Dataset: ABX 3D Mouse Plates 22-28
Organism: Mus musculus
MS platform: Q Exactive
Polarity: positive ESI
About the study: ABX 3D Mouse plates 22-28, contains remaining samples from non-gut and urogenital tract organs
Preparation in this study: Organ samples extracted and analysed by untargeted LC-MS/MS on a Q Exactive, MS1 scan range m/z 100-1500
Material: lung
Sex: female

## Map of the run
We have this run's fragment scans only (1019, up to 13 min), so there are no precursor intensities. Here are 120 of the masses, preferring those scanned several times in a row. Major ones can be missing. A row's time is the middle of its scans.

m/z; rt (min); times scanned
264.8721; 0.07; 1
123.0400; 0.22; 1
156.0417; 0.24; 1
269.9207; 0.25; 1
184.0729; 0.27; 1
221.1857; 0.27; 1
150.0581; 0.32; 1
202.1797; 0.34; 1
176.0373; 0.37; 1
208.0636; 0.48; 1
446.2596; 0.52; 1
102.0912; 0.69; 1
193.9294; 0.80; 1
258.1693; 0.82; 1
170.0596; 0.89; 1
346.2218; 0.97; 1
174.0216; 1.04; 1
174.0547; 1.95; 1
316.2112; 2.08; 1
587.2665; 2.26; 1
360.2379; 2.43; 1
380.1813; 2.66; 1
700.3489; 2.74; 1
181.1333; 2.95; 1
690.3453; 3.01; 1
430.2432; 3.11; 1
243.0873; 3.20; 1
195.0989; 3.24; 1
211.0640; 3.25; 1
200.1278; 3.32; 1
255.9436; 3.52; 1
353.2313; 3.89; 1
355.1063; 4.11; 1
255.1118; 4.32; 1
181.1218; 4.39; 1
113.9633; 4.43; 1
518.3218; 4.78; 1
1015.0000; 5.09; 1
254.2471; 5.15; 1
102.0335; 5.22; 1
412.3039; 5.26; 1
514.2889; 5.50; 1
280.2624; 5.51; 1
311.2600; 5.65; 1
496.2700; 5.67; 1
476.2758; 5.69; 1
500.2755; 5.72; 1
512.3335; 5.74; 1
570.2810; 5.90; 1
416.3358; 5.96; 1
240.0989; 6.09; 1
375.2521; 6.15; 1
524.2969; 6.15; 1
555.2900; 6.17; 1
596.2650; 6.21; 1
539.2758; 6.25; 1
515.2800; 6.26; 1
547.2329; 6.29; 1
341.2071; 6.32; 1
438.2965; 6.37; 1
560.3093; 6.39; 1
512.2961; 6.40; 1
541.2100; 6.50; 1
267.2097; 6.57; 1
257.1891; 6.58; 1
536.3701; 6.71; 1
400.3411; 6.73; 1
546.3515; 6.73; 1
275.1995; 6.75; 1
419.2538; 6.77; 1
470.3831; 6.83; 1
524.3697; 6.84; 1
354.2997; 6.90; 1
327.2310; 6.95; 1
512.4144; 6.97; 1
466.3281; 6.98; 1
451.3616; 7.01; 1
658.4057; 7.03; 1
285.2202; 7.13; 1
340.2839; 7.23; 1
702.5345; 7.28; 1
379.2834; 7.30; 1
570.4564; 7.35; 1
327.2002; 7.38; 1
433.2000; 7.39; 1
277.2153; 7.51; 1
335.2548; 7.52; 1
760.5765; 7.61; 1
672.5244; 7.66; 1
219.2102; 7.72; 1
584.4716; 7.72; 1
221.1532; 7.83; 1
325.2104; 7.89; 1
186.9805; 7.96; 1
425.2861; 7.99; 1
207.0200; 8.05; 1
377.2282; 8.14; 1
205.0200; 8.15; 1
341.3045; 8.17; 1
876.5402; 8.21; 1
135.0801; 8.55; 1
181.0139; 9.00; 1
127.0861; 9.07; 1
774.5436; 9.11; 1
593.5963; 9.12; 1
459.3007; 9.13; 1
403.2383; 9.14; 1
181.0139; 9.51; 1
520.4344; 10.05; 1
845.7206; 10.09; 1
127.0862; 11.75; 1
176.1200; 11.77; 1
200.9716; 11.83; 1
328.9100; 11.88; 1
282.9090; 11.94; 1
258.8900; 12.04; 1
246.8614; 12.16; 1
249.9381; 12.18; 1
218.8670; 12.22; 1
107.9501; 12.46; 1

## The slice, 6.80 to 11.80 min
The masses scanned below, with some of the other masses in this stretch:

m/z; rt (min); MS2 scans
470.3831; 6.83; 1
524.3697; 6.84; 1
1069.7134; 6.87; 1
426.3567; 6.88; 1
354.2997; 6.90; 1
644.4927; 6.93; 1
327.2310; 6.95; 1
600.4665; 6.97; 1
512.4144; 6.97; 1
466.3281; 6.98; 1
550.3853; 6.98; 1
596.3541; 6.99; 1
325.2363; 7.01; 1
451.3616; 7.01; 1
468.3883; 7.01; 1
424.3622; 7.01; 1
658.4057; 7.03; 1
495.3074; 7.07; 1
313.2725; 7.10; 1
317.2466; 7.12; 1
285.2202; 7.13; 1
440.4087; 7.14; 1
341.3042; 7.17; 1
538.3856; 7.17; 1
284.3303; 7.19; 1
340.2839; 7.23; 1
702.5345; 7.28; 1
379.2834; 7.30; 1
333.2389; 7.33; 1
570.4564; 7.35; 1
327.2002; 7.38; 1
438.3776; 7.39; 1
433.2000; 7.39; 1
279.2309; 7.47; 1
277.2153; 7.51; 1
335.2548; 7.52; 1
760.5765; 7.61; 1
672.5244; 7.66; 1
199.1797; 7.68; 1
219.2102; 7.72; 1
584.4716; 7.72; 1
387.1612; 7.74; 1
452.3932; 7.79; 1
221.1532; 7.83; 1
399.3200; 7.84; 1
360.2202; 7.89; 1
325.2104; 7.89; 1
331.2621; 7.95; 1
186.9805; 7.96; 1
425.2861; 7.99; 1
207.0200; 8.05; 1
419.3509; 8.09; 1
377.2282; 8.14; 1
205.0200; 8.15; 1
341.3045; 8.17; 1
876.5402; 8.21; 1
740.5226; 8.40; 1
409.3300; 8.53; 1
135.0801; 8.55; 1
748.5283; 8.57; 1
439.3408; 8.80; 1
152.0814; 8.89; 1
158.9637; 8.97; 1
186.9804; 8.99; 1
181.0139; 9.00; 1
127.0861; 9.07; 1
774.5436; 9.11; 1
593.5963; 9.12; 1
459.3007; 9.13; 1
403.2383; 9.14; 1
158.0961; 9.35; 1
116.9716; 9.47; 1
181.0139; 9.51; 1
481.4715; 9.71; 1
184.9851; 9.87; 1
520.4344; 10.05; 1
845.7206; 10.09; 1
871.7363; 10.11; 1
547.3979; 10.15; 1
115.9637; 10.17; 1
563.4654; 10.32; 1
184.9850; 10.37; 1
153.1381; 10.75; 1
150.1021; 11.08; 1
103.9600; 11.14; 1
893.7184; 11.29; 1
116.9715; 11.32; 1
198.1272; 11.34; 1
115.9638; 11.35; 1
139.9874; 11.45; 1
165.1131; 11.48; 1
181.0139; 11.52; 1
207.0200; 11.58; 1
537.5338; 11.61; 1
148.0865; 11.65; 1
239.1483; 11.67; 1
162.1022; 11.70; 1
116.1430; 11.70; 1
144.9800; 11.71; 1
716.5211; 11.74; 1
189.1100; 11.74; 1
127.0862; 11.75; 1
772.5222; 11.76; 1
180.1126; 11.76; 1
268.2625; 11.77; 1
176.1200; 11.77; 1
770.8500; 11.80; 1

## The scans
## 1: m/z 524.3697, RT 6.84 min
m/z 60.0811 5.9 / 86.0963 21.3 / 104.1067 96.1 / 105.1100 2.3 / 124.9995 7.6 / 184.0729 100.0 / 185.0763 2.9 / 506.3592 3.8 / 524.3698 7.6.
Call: Fragments are those of a lysophosphatidylcholine. Mass fits LPC 18:0, C26H54NO7P, as [M+H]+.
Fragment ions:
- 60.0811 C3H10N+
- 86.0963 C5H12N+
- 104.1067 C5H14NO+
- 124.9995 C2H6O4P+
- 184.0729 C5H15NO4P+
- 524.3698 precursor

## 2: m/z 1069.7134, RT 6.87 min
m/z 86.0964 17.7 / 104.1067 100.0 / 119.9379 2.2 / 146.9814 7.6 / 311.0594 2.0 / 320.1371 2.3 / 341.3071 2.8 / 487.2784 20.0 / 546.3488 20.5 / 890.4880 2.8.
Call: Elutes with scan 1, and the two masses fit one molecule, C26H54NO7P, as [M+H]+ there and [2M+Na]+ here. That would make the ion C52H108N2NaO14P2+.
Fragment ions:
- 86.0964 C5H12N+
- 104.1067 C5H14NO+
- 146.9814 C2H5NaO4P+

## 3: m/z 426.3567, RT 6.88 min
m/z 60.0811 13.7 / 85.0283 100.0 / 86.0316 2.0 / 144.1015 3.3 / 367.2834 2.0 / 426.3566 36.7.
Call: Ion formula C25H48NO4+; adduct and structure open. (p = 1.00). Likely class: Fatty Acyls.
Fragment ions:
- 60.0811 C3H10N+
- 85.0283 C4H5O2+
- 426.3566 precursor

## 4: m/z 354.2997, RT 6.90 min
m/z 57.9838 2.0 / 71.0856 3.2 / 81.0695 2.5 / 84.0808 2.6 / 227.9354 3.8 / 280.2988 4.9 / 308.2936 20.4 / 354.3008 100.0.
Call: Likely formula C21H39NO3 ([M+H]+, ion C21H40NO3+). (p = 0.72).
Fragment ions:
- 71.0856 C5H11+
- 81.0695 C6H9+
- 84.0808 C5H10N+
- 280.2988 C19H38N+ loss of C2H2O3
- 308.2936 C20H38NO+ loss of CH2O2
- 354.3008 precursor

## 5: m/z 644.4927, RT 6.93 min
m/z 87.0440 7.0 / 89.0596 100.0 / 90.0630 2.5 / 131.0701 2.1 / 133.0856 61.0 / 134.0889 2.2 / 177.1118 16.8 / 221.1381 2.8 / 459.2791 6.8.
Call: Level 3: related to the [M+NH4]+ ion of Polidocanol, CCCCCCCCCCCCOCCOCCOCCOCCOCCOCCOCCOCCOCCO, with +C2H4O (+44.0262 Da). 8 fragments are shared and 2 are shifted. So [M+NH4]+ of C32H66O11. Treat the relationship as a lead only.
Fragment ions:
- 87.0440 C4H7O2+
- 89.0596 C4H9O2+
- 131.0701 C6H11O3+
- 133.0856 C6H13O3+
- 177.1118 C8H17O4+
- 221.1381 C10H21O5+
- 459.2791 C20H43O11+ loss of C12H27N

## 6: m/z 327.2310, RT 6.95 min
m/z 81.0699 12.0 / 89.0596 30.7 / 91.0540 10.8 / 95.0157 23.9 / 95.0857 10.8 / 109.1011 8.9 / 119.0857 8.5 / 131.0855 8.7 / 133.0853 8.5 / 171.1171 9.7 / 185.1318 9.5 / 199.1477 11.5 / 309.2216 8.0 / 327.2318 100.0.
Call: Ion formula C22H31O2+; adduct and structure open. (p = 0.99).
Fragment ions:
- 81.0699 C6H9+
- 91.0540 C7H7+
- 95.0857 C7H11+
- 109.1011 C8H13+
- 119.0857 C9H11+
- 131.0855 C10H11+ loss of C12H20O2
- 171.1171 C13H15+ loss of C9H16O2
- 185.1318 C14H17+ loss of C8H14O2
- 199.1477 C15H19+ loss of C7H12O2
- 309.2216 C22H29O+ loss of H2O
- 327.2318 precursor

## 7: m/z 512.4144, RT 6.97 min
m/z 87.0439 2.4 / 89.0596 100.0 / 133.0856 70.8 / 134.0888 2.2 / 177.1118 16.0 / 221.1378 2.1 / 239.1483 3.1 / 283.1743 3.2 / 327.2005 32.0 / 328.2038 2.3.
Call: Likely formula C26H54O8 ([M+NH4]+, ion C26H58NO8+). (p = 0.96). Likely class: Organooxygen compounds.
Fragment ions:
- 89.0596 C4H9O2+
- 133.0856 C6H13O3+
- 177.1118 C8H17O4+
- 327.2005 C14H31O8+ loss of C12H27N

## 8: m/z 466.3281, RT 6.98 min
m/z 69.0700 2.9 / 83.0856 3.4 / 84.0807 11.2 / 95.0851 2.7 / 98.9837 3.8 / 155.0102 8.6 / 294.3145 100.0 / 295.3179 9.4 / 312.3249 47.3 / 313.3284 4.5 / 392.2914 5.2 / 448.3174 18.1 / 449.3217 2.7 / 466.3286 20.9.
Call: Likely formula C23H48NO6P ([M+H]+, ion C23H49NO6P+). (p = 0.95). Likely class: Glycerophospholipids.
Fragment ions:
- 84.0807 C5H10N+
- 155.0102 C3H8O5P+
- 294.3145 C20H40N+ loss of C3H9O6P
- 312.3249 C20H42NO+ loss of C3H7O5P
- 392.2914 C20H43NO4P+ loss of C3H6O2
- 448.3174 C23H47NO5P+ loss of H2O
- 466.3286 precursor

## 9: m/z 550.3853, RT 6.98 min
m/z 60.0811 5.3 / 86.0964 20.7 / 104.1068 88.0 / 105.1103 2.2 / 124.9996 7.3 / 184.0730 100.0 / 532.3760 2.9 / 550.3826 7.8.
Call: Fragments are those of a lysophosphatidylcholine. Mass fits LPC 20:1, C28H56NO7P, as [M+H]+.
Fragment ions:
- 60.0811 C3H10N+
- 86.0964 C5H12N+
- 104.1068 C5H14NO+
- 124.9996 C2H6O4P+
- 184.0730 C5H15NO4P+
- 550.3826 precursor

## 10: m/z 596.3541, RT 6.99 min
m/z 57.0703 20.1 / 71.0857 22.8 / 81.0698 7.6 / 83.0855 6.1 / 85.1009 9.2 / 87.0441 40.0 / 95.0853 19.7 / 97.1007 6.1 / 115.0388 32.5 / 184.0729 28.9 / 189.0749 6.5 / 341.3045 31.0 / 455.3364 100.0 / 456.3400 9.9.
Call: Ion formula C28H55NO10P+; adduct and structure open. (p = 1.00). Likely class: Glycerophospholipids.
Fragment ions:
- 57.0703 C4H9+
- 71.0857 C5H11+
- 81.0698 C6H9+
- 83.0855 C6H11+
- 85.1009 C6H13+
- 87.0441 C4H7O2+
- 95.0853 C7H11+
- 97.1007 C7H13+
- 115.0388 C5H7O3+
- 184.0729 C5H15NO4P+
- 189.0749 C8H13O5+
- 341.3045 C21H41O3+
- 455.3364 C26H47O6+ loss of C2H8NO4P

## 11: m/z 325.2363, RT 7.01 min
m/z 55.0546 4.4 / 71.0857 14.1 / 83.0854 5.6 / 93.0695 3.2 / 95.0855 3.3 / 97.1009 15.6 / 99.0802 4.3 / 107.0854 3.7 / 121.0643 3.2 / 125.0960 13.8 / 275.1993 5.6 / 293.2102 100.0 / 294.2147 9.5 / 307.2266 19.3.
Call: Ion formula C19H33O4+; adduct and structure open. (p = 1.00). Likely class: Fatty Acyls.
Fragment ions:
- 55.0546 C4H7+
- 71.0857 C5H11+
- 83.0854 C6H11+
- 97.1009 C7H13+
- 99.0802 C6H11O+
- 125.0960 C8H13O+
- 275.1993 C18H27O2+
- 293.2102 C18H29O3+ loss of CH4O
- 307.2266 C19H31O3+ loss of H2O

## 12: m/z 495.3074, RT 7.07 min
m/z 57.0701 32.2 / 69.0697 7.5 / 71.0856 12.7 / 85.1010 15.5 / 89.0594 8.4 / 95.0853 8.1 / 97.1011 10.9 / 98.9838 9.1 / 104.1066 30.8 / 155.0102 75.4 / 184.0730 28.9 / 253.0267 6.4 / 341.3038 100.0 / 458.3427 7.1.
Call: Ion formula C24H48O8P+; adduct and structure open. (p = 0.93). Likely class: Glycerophospholipids.
Fragment ions:
- 57.0701 C4H9+
- 69.0697 C5H9+
- 71.0856 C5H11+
- 85.1010 C6H13+
- 89.0594 C4H9O2+
- 95.0853 C7H11+
- 97.1011 C7H13+
- 98.9838 H4O4P+
- 155.0102 C3H8O5P+
- 341.3038 C21H41O3+ loss of C3H7O5P

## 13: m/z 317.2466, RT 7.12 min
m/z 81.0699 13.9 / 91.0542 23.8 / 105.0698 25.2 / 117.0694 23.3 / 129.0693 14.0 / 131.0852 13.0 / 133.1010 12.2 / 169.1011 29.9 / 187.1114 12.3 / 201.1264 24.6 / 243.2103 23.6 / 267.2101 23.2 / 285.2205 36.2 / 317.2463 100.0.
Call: Ion formula C21H33O2+; adduct and structure open. (p = 1.00).
Fragment ions:
- 81.0699 C6H9+
- 91.0542 C7H7+
- 105.0698 C8H9+
- 117.0694 C9H9+
- 129.0693 C10H9+ loss of C11H24O2
- 131.0852 C10H11+ loss of C11H22O2
- 133.1010 C10H13+ loss of C11H20O2
- 169.1011 C13H13+
- 187.1114 C13H15O+ loss of C8H18O
- 201.1264 C14H17O+ loss of C7H16O
- 243.2103 C18H27+ loss of C3H6O2
- 267.2101 C20H27+
- 285.2205 C20H29O+ loss of CH4O
- 317.2463 precursor

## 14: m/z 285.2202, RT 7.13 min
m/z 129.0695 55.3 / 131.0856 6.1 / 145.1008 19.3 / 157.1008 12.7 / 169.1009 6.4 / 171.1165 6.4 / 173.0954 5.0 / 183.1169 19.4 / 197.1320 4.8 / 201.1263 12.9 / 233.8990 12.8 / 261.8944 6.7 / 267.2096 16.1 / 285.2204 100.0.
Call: Ion formula C20H29O+; adduct and structure open. (p = 1.00).
Fragment ions:
- 129.0695 C10H9+ loss of C10H20O
- 131.0856 C10H11+ loss of C10H18O
- 145.1008 C11H13+ loss of C9H16O
- 157.1008 C12H13+ loss of C8H16O
- 169.1009 C13H13+ loss of C7H16O
- 171.1165 C13H15+ loss of C7H14O
- 173.0954 C12H13O+ loss of C8H16
- 183.1169 C14H15+ loss of C6H14O
- 197.1320 C15H17+ loss of C5H12O
- 201.1263 C14H17O+ loss of C6H12
- 267.2096 C20H27+ loss of H2O
- 285.2204 precursor

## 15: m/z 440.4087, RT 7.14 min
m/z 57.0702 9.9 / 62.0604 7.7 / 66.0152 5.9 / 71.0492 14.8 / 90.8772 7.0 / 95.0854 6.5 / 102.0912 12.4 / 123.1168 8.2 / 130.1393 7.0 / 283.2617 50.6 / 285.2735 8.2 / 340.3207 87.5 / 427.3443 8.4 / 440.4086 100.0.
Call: Likely formula C27H53NO3 ([M+H]+, ion C27H54NO3+). (p = 0.93).
Fragment ions:
- 57.0702 C4H9+
- 62.0604 C2H8NO+
- 71.0492 C4H7O+
- 95.0854 C7H11+
- 102.0912 C5H12NO+
- 123.1168 C9H15+
- 283.2617 C18H35O2+ loss of C9H19NO
- 340.3207 C21H42NO2+ loss of C6H12O
- 440.4086 precursor
Candidates for C27H53NO3 [M+H]+, with the chance of each:
- CCCCCCCCCCCCCCCC(=O)OCCN1C(C)(C)CC(O)CC1(C)C (in silico): 0.20
- other: 0.80

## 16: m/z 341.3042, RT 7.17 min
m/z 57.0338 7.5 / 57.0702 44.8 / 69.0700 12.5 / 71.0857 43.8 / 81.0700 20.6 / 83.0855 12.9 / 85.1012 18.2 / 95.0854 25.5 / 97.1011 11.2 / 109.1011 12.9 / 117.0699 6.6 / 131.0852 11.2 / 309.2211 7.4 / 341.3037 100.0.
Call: Ion formula C21H41O3+; adduct and structure open. (p = 1.00). Likely class: Glycerolipids. Possibly formed in the source.
Fragment ions:
- 57.0338 C3H5O+
- 57.0702 C4H9+
- 69.0700 C5H9+
- 71.0857 C5H11+
- 81.0700 C6H9+
- 83.0855 C6H11+
- 85.1012 C6H13+
- 95.0854 C7H11+
- 97.1011 C7H13+
- 109.1011 C8H13+
- 117.0699 C9H9+
- 131.0852 C10H11+
- 341.3037 precursor

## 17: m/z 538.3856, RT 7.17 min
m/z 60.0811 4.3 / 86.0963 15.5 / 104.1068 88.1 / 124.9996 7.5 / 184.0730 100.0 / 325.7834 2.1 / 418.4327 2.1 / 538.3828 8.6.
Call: Fragments are those of a lysophosphatidylcholine. Mass fits LPC 19:0, C27H56NO7P, as [M+H]+.
Fragment ions:
- 60.0811 C3H10N+
- 86.0963 C5H12N+
- 104.1068 C5H14NO+
- 124.9996 C2H6O4P+
- 184.0730 C5H15NO4P+
- 538.3828 precursor

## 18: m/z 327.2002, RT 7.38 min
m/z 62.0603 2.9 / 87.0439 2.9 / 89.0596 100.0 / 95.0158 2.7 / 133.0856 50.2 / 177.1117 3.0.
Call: Ion formula C14H31O8+; adduct and structure open. (p = 1.00). Likely class: Organooxygen compounds.
Fragment ions:
- 89.0596 C4H9O2+
- 133.0856 C6H13O3+ loss of C8H18O5

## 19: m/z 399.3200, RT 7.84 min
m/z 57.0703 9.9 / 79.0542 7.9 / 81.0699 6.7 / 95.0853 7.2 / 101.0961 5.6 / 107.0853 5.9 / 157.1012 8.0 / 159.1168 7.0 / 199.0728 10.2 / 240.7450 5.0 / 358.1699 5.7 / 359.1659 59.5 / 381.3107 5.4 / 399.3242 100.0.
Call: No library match. No formula scored well. Low-mass fragments fit 159.1168 C12H15+, 157.1012 C12H13+, 107.0853 C8H11+, 101.0961 C6H13O+, 95.0853 C7H11+, 81.0699 C6H9+, 79.0542 C6H7+, 57.0703 C4H9+.

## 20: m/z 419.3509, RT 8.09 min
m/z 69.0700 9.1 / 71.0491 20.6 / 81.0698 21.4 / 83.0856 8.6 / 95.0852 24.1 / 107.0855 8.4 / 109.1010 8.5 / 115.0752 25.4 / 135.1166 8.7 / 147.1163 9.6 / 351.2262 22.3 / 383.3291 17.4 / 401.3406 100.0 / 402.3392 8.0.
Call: Ion formula C27H47O3+; adduct and structure open. (p = 1.00). Likely class: Steroids and steroid derivatives.
Fragment ions:
- 69.0700 C5H9+
- 71.0491 C4H7O+
- 81.0698 C6H9+
- 83.0856 C6H11+
- 95.0852 C7H11+
- 107.0855 C8H11+
- 109.1010 C8H13+
- 115.0752 C6H11O2+
- 135.1166 C10H15+
- 147.1163 C11H15+
- 383.3291 C27H43O+ loss of 2 H2O
- 401.3406 C27H45O2+ loss of H2O

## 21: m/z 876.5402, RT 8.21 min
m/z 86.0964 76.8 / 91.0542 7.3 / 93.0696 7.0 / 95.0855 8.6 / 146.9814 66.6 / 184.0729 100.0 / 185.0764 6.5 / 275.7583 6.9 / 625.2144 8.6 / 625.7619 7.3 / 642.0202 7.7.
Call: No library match. No formula scored well. Low-mass fragments fit 95.0855 C7H11+, 93.0696 C7H9+, 91.0542 C7H7+, 86.0964 C5H12N+.

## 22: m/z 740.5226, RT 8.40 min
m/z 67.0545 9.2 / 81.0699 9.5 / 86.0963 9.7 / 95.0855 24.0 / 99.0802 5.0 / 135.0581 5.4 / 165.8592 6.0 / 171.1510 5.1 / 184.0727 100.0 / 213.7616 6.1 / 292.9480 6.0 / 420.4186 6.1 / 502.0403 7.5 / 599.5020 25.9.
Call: Ion formula C41H75NO8P+; adduct and structure open. (p = 1.00). Likely class: Glycerophospholipids.
Fragment ions:
- 67.0545 C5H7+
- 81.0699 C6H9+
- 86.0963 C5H12N+
- 95.0855 C7H11+
- 99.0802 C6H11O+
- 184.0727 C5H15NO4P+
- 420.4186 C28H54NO+
- 599.5020 C39H67O4+ loss of C2H8NO4P

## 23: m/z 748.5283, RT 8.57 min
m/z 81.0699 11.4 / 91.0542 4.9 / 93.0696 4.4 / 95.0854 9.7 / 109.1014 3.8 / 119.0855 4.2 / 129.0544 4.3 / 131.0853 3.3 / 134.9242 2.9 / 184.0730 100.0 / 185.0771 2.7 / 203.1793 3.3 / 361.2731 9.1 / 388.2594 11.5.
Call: Best ion formula, uncertain: C43H75NO7P+. (p = 0.71). Likely class: Glycerophospholipids.
Fragment ions:
- 81.0699 C6H9+
- 91.0542 C7H7+
- 93.0696 C7H9+
- 95.0854 C7H11+
- 119.0855 C9H11+
- 129.0544 C6H9O3+
- 184.0730 C5H15NO4P+
- 361.2731 C23H37O3+
- 388.2594 C20H39NO4P+

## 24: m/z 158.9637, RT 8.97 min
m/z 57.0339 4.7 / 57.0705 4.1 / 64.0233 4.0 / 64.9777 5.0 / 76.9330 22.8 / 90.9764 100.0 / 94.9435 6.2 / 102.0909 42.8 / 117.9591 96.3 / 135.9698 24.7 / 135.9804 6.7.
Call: Likely salt cluster ion. (p = 0.80)

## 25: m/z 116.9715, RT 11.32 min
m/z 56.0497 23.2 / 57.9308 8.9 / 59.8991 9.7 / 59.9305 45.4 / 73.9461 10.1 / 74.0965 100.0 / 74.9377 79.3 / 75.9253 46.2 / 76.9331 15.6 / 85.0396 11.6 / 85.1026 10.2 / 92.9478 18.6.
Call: Likely inorganic or metal-containing ion. (p = 0.80)

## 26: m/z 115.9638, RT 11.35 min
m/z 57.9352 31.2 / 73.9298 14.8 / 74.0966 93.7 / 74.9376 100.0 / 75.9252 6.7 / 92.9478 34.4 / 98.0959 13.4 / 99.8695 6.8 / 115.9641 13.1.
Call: Likely inorganic or metal-containing ion. (p = 0.80)

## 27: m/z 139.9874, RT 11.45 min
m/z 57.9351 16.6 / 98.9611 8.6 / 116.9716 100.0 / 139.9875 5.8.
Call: Likely inorganic or metal-containing ion. (p = 0.80)

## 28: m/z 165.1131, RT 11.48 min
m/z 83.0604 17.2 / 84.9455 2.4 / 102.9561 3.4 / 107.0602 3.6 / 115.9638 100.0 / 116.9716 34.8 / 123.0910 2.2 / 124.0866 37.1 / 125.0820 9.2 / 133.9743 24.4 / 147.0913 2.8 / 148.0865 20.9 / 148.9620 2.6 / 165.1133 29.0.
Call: Best ion formula, uncertain: C8H13N4+. A better scan would help confirm this. Much of the strong signal is not assigned to this ion.

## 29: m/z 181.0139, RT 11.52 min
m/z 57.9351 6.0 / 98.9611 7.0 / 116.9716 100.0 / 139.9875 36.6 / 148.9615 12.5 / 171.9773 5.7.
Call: Likely inorganic or metal-containing ion. (p = 0.80)

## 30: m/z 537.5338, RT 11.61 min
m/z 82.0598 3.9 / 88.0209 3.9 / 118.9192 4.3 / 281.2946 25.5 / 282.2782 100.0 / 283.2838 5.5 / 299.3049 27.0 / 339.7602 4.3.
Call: [M+H]+ of C34H68N2O2; a weak lead is N-[2-(hexadecanoylamino)ethyl]hexadecanamide, CCCCCCCCCCCCCCCC(=O)NCCNC(=O)CCCCCCCCCCCCCCC or something close to it. (p = 0.68). Likely class: Fatty Acyls.
Fragment ions:
- 281.2946 C18H37N2+
- 282.2782 C18H36NO+
- 299.3049 C18H39N2O+

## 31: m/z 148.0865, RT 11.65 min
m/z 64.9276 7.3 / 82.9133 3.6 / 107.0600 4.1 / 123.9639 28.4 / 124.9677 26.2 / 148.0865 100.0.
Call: Ion formula C8H10N3+; adduct and structure open. A better scan would help confirm this.

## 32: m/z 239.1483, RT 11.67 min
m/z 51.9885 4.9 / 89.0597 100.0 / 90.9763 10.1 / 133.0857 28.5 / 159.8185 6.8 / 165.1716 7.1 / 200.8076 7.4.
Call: [M+H]+ of C10H22O6; probably pentaethylene glycol, OCCOCCOCCOCCOCCO or a near isomer. (p = 0.82). Likely class: Organooxygen compounds.
Fragment ions:
- 89.0597 C4H9O2+ loss of C6H14O4
- 133.0857 C6H13O3+ loss of C4H10O3
Candidates for C10H22O6 [M+H]+, with the chance of each:
- pentaethylene glycol, OCCOCCOCCOCCOCCO: 0.44
- other: 0.56

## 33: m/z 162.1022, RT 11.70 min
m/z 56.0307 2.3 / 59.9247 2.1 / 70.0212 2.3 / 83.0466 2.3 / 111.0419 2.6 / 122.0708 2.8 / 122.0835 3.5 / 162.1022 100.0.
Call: Likely formula C9H11N3 ([M+H]+, ion C9H12N3+).

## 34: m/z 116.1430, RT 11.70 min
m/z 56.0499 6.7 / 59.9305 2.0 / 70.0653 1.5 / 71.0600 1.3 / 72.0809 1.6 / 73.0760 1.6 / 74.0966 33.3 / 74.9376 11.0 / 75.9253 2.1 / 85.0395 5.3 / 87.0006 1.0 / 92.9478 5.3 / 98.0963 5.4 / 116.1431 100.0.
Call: Likely formula C7H17N ([M+H]+, ion C7H18N+).

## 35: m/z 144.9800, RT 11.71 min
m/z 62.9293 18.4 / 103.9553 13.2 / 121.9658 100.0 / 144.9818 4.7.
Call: Likely inorganic or metal-containing ion. (p = 0.80)

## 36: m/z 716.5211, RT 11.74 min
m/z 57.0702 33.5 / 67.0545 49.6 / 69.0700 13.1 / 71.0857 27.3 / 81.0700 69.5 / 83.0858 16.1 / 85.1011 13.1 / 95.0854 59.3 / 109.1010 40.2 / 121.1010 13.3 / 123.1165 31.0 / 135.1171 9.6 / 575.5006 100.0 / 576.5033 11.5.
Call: PE 34:2, C39H74NO8P, [M+H]+; phosphatidylethanolamine by its class-specific fragments.
Fragment ions:
- 57.0702 C4H9+
- 67.0545 C5H7+
- 69.0700 C5H9+
- 71.0857 C5H11+
- 81.0700 C6H9+
- 83.0858 C6H11+
- 85.1011 C6H13+
- 95.0854 C7H11+
- 109.1010 C8H13+
- 121.1010 C9H13+
- 123.1165 C9H15+
- 135.1171 C10H15+
- 575.5006 C37H67O4+ loss of C2H8NO4P

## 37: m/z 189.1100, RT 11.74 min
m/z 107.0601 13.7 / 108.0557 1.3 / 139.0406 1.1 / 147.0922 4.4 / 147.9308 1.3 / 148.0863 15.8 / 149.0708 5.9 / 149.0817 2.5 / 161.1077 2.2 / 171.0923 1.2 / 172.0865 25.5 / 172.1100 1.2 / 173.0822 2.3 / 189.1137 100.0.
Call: Best ion formula, uncertain: C10H13N4+. (p = 0.84).
Fragment ions:
- 107.0601 C6H7N2+ loss of C4H6N2
- 108.0557 C5H6N3+ loss of C5H7N
- 147.0922 C9H11N2+ loss of CH2N2
- 148.0863 C8H10N3+ loss of C2H3N
- 149.0817 C7H9N4+ loss of C3H4
- 172.0865 C10H10N3+ loss of NH3
- 173.0822 C9H9N4+ loss of CH4
- 189.1137 precursor

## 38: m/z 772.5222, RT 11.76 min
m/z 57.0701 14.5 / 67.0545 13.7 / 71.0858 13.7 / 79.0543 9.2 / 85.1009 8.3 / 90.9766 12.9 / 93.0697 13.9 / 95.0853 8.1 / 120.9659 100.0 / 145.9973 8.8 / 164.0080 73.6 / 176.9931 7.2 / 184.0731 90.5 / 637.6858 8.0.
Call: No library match. No formula scored well. Low-mass fragments fit 95.0853 C7H11+, 93.0697 C7H9+, 85.1009 C6H13+, 79.0543 C6H7+, 71.0858 C5H11+, 67.0545 C5H7+, 57.0701 C4H9+.

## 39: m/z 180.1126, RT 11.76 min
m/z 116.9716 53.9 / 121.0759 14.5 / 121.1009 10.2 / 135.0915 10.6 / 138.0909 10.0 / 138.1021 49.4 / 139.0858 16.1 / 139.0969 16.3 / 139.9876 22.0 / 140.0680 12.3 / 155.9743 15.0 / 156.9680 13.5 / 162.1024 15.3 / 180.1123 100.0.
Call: Best ion formula, uncertain: C9H14N3O+.

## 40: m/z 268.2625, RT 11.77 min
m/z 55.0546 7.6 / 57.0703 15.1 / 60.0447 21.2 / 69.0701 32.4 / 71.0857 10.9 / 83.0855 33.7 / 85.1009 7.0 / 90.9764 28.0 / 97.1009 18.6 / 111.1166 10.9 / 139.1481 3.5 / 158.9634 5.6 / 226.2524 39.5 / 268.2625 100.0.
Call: Best ion formula, uncertain: C17H34NO+. (p = 0.88).
Fragment ions:
- 55.0546 C4H7+
- 57.0703 C4H9+
- 60.0447 C2H6NO+
- 69.0701 C5H9+ loss of C12H25NO
- 71.0857 C5H11+ loss of C12H23NO
- 83.0855 C6H11+ loss of C11H23NO
- 85.1009 C6H13+ loss of C11H21NO
- 97.1009 C7H13+ loss of C10H21NO
- 111.1166 C8H15+ loss of C9H19NO
- 139.1481 C10H19+ loss of C7H15NO
- 226.2524 C15H32N+ loss of C2H2O
- 268.2625 precursor

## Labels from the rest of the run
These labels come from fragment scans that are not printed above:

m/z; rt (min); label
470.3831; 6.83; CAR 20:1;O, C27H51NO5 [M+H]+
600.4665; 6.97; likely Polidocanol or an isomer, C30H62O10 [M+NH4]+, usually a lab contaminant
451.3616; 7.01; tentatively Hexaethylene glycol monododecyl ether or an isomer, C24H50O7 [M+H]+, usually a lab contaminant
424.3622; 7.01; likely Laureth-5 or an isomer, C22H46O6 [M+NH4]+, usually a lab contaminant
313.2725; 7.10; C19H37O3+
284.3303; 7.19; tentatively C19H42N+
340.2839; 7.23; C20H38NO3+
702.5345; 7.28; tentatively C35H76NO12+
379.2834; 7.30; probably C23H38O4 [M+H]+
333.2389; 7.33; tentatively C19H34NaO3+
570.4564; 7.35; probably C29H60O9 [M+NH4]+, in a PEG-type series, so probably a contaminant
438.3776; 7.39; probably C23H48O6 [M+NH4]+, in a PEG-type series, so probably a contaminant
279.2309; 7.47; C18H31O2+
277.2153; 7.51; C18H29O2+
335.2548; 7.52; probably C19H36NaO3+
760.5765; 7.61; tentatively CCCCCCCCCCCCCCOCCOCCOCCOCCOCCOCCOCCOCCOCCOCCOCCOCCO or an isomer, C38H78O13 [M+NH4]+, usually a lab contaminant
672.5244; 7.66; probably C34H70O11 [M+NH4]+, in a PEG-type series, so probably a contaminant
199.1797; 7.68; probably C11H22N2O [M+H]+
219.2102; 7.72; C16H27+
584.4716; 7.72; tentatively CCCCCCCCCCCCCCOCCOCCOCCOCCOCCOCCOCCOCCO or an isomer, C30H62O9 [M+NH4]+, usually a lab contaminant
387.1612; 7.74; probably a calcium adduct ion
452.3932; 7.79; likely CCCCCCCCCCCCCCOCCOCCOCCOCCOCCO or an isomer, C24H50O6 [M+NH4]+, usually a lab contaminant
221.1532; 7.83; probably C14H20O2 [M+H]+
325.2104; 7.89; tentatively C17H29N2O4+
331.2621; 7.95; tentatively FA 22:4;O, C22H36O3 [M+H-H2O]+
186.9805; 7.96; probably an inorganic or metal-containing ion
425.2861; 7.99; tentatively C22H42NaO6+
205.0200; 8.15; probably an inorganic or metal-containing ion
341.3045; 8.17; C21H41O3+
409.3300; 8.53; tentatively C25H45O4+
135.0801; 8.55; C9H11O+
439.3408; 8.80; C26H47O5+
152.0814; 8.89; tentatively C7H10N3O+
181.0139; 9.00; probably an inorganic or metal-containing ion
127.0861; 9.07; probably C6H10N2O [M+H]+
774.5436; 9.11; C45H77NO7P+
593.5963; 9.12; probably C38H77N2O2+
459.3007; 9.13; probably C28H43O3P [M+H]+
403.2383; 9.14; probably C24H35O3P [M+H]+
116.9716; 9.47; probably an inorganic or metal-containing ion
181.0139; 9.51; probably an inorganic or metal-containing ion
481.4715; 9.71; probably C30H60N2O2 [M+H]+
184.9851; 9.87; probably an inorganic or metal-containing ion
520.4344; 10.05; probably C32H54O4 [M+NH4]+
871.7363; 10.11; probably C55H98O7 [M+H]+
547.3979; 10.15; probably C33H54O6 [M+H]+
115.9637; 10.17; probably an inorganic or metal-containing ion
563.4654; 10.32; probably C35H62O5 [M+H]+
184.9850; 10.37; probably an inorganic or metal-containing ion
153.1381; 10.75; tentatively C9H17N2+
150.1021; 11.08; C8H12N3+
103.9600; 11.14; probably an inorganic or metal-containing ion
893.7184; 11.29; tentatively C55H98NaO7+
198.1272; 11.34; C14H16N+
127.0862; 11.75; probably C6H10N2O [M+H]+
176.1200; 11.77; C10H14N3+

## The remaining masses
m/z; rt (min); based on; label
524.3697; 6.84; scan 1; LPC 18:0, C26H54NO7P [M+H]+
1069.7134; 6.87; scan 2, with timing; probably [2M+Na]+ of the molecule that gives 524.3697 (LPC 18:0)
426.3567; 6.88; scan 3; C25H48NO4+
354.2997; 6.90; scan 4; probably C21H39NO3 [M+H]+
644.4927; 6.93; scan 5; probably C32H66O11 [M+NH4]+, in a PEG-type series, so probably a contaminant
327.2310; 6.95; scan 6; C22H31O2+
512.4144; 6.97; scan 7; probably C26H54O8 [M+NH4]+, in a PEG-type series, so probably a contaminant
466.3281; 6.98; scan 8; probably C23H48NO6P [M+H]+
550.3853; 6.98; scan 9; LPC 20:1, C28H56NO7P [M+H]+
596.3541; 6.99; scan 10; C28H55NO10P+
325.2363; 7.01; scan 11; C19H33O4+
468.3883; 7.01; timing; probably [M+NH4]+ of the molecule that gives 451.3616 (tentatively Hexaethylene glycol monododecyl ether or an isomer), usually a lab contaminant
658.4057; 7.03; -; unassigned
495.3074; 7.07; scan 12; C24H48O8P+
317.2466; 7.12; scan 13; C21H33O2+
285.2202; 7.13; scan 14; C20H29O+
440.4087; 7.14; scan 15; probably C27H53NO3 [M+H]+
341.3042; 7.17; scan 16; C21H41O3+
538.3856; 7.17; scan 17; LPC 19:0, C27H56NO7P [M+H]+
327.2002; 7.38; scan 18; C14H31O8+
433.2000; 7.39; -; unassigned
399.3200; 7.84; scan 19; unassigned
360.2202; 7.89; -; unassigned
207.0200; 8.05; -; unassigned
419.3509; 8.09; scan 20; C27H47O3+
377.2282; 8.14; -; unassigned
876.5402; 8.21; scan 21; unassigned
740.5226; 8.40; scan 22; C41H75NO8P+
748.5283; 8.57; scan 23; tentatively C43H75NO7P+
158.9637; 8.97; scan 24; probably a salt cluster ion
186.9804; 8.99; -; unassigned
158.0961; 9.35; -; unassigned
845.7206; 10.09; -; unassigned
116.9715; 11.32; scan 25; probably an inorganic or metal-containing ion
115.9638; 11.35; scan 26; probably an inorganic or metal-containing ion
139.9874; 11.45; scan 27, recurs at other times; probably an inorganic or metal-containing ion (perhaps background, or a peak's tail)
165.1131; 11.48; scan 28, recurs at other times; tentatively C8H13N4+ (the spectrum may be mixed) (perhaps background, or a peak's tail)
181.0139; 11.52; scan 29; probably an inorganic or metal-containing ion
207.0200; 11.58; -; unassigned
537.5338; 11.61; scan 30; tentatively N-[2-(hexadecanoylamino)ethyl]hexadecanamide or an isomer, C34H68N2O2 [M+H]+, usually a lab contaminant
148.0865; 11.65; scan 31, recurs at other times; probably C8H10N3+ (perhaps background, or a peak's tail)
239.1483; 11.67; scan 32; likely pentaethylene glycol or an isomer, C10H22O6 [M+H]+, usually a lab contaminant
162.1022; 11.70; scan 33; probably C9H11N3 [M+H]+
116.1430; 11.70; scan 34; probably C7H17N [M+H]+
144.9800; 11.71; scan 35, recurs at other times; probably an inorganic or metal-containing ion (perhaps background, or a peak's tail)
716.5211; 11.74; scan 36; PE 34:2, C39H74NO8P [M+H]+
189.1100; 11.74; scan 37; tentatively C10H13N4+
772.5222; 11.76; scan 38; unassigned
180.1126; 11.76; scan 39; tentatively C9H14N3O+
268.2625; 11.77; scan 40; tentatively C17H34NO+
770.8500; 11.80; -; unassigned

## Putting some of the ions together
- At 6.84 min, 2 masses probably come from one molecule, LPC 18:0 (C26H54NO7P): 524.3697 [M+H]+ and 1069.7134 [2M+Na]+.
- At 7.01 min, 2 masses probably come from one molecule, tentatively Hexaethylene glycol monododecyl ether or an isomer (C24H50O7), usually a lab contaminant: 451.3616 [M+H]+ and 468.3883 [M+NH4]+.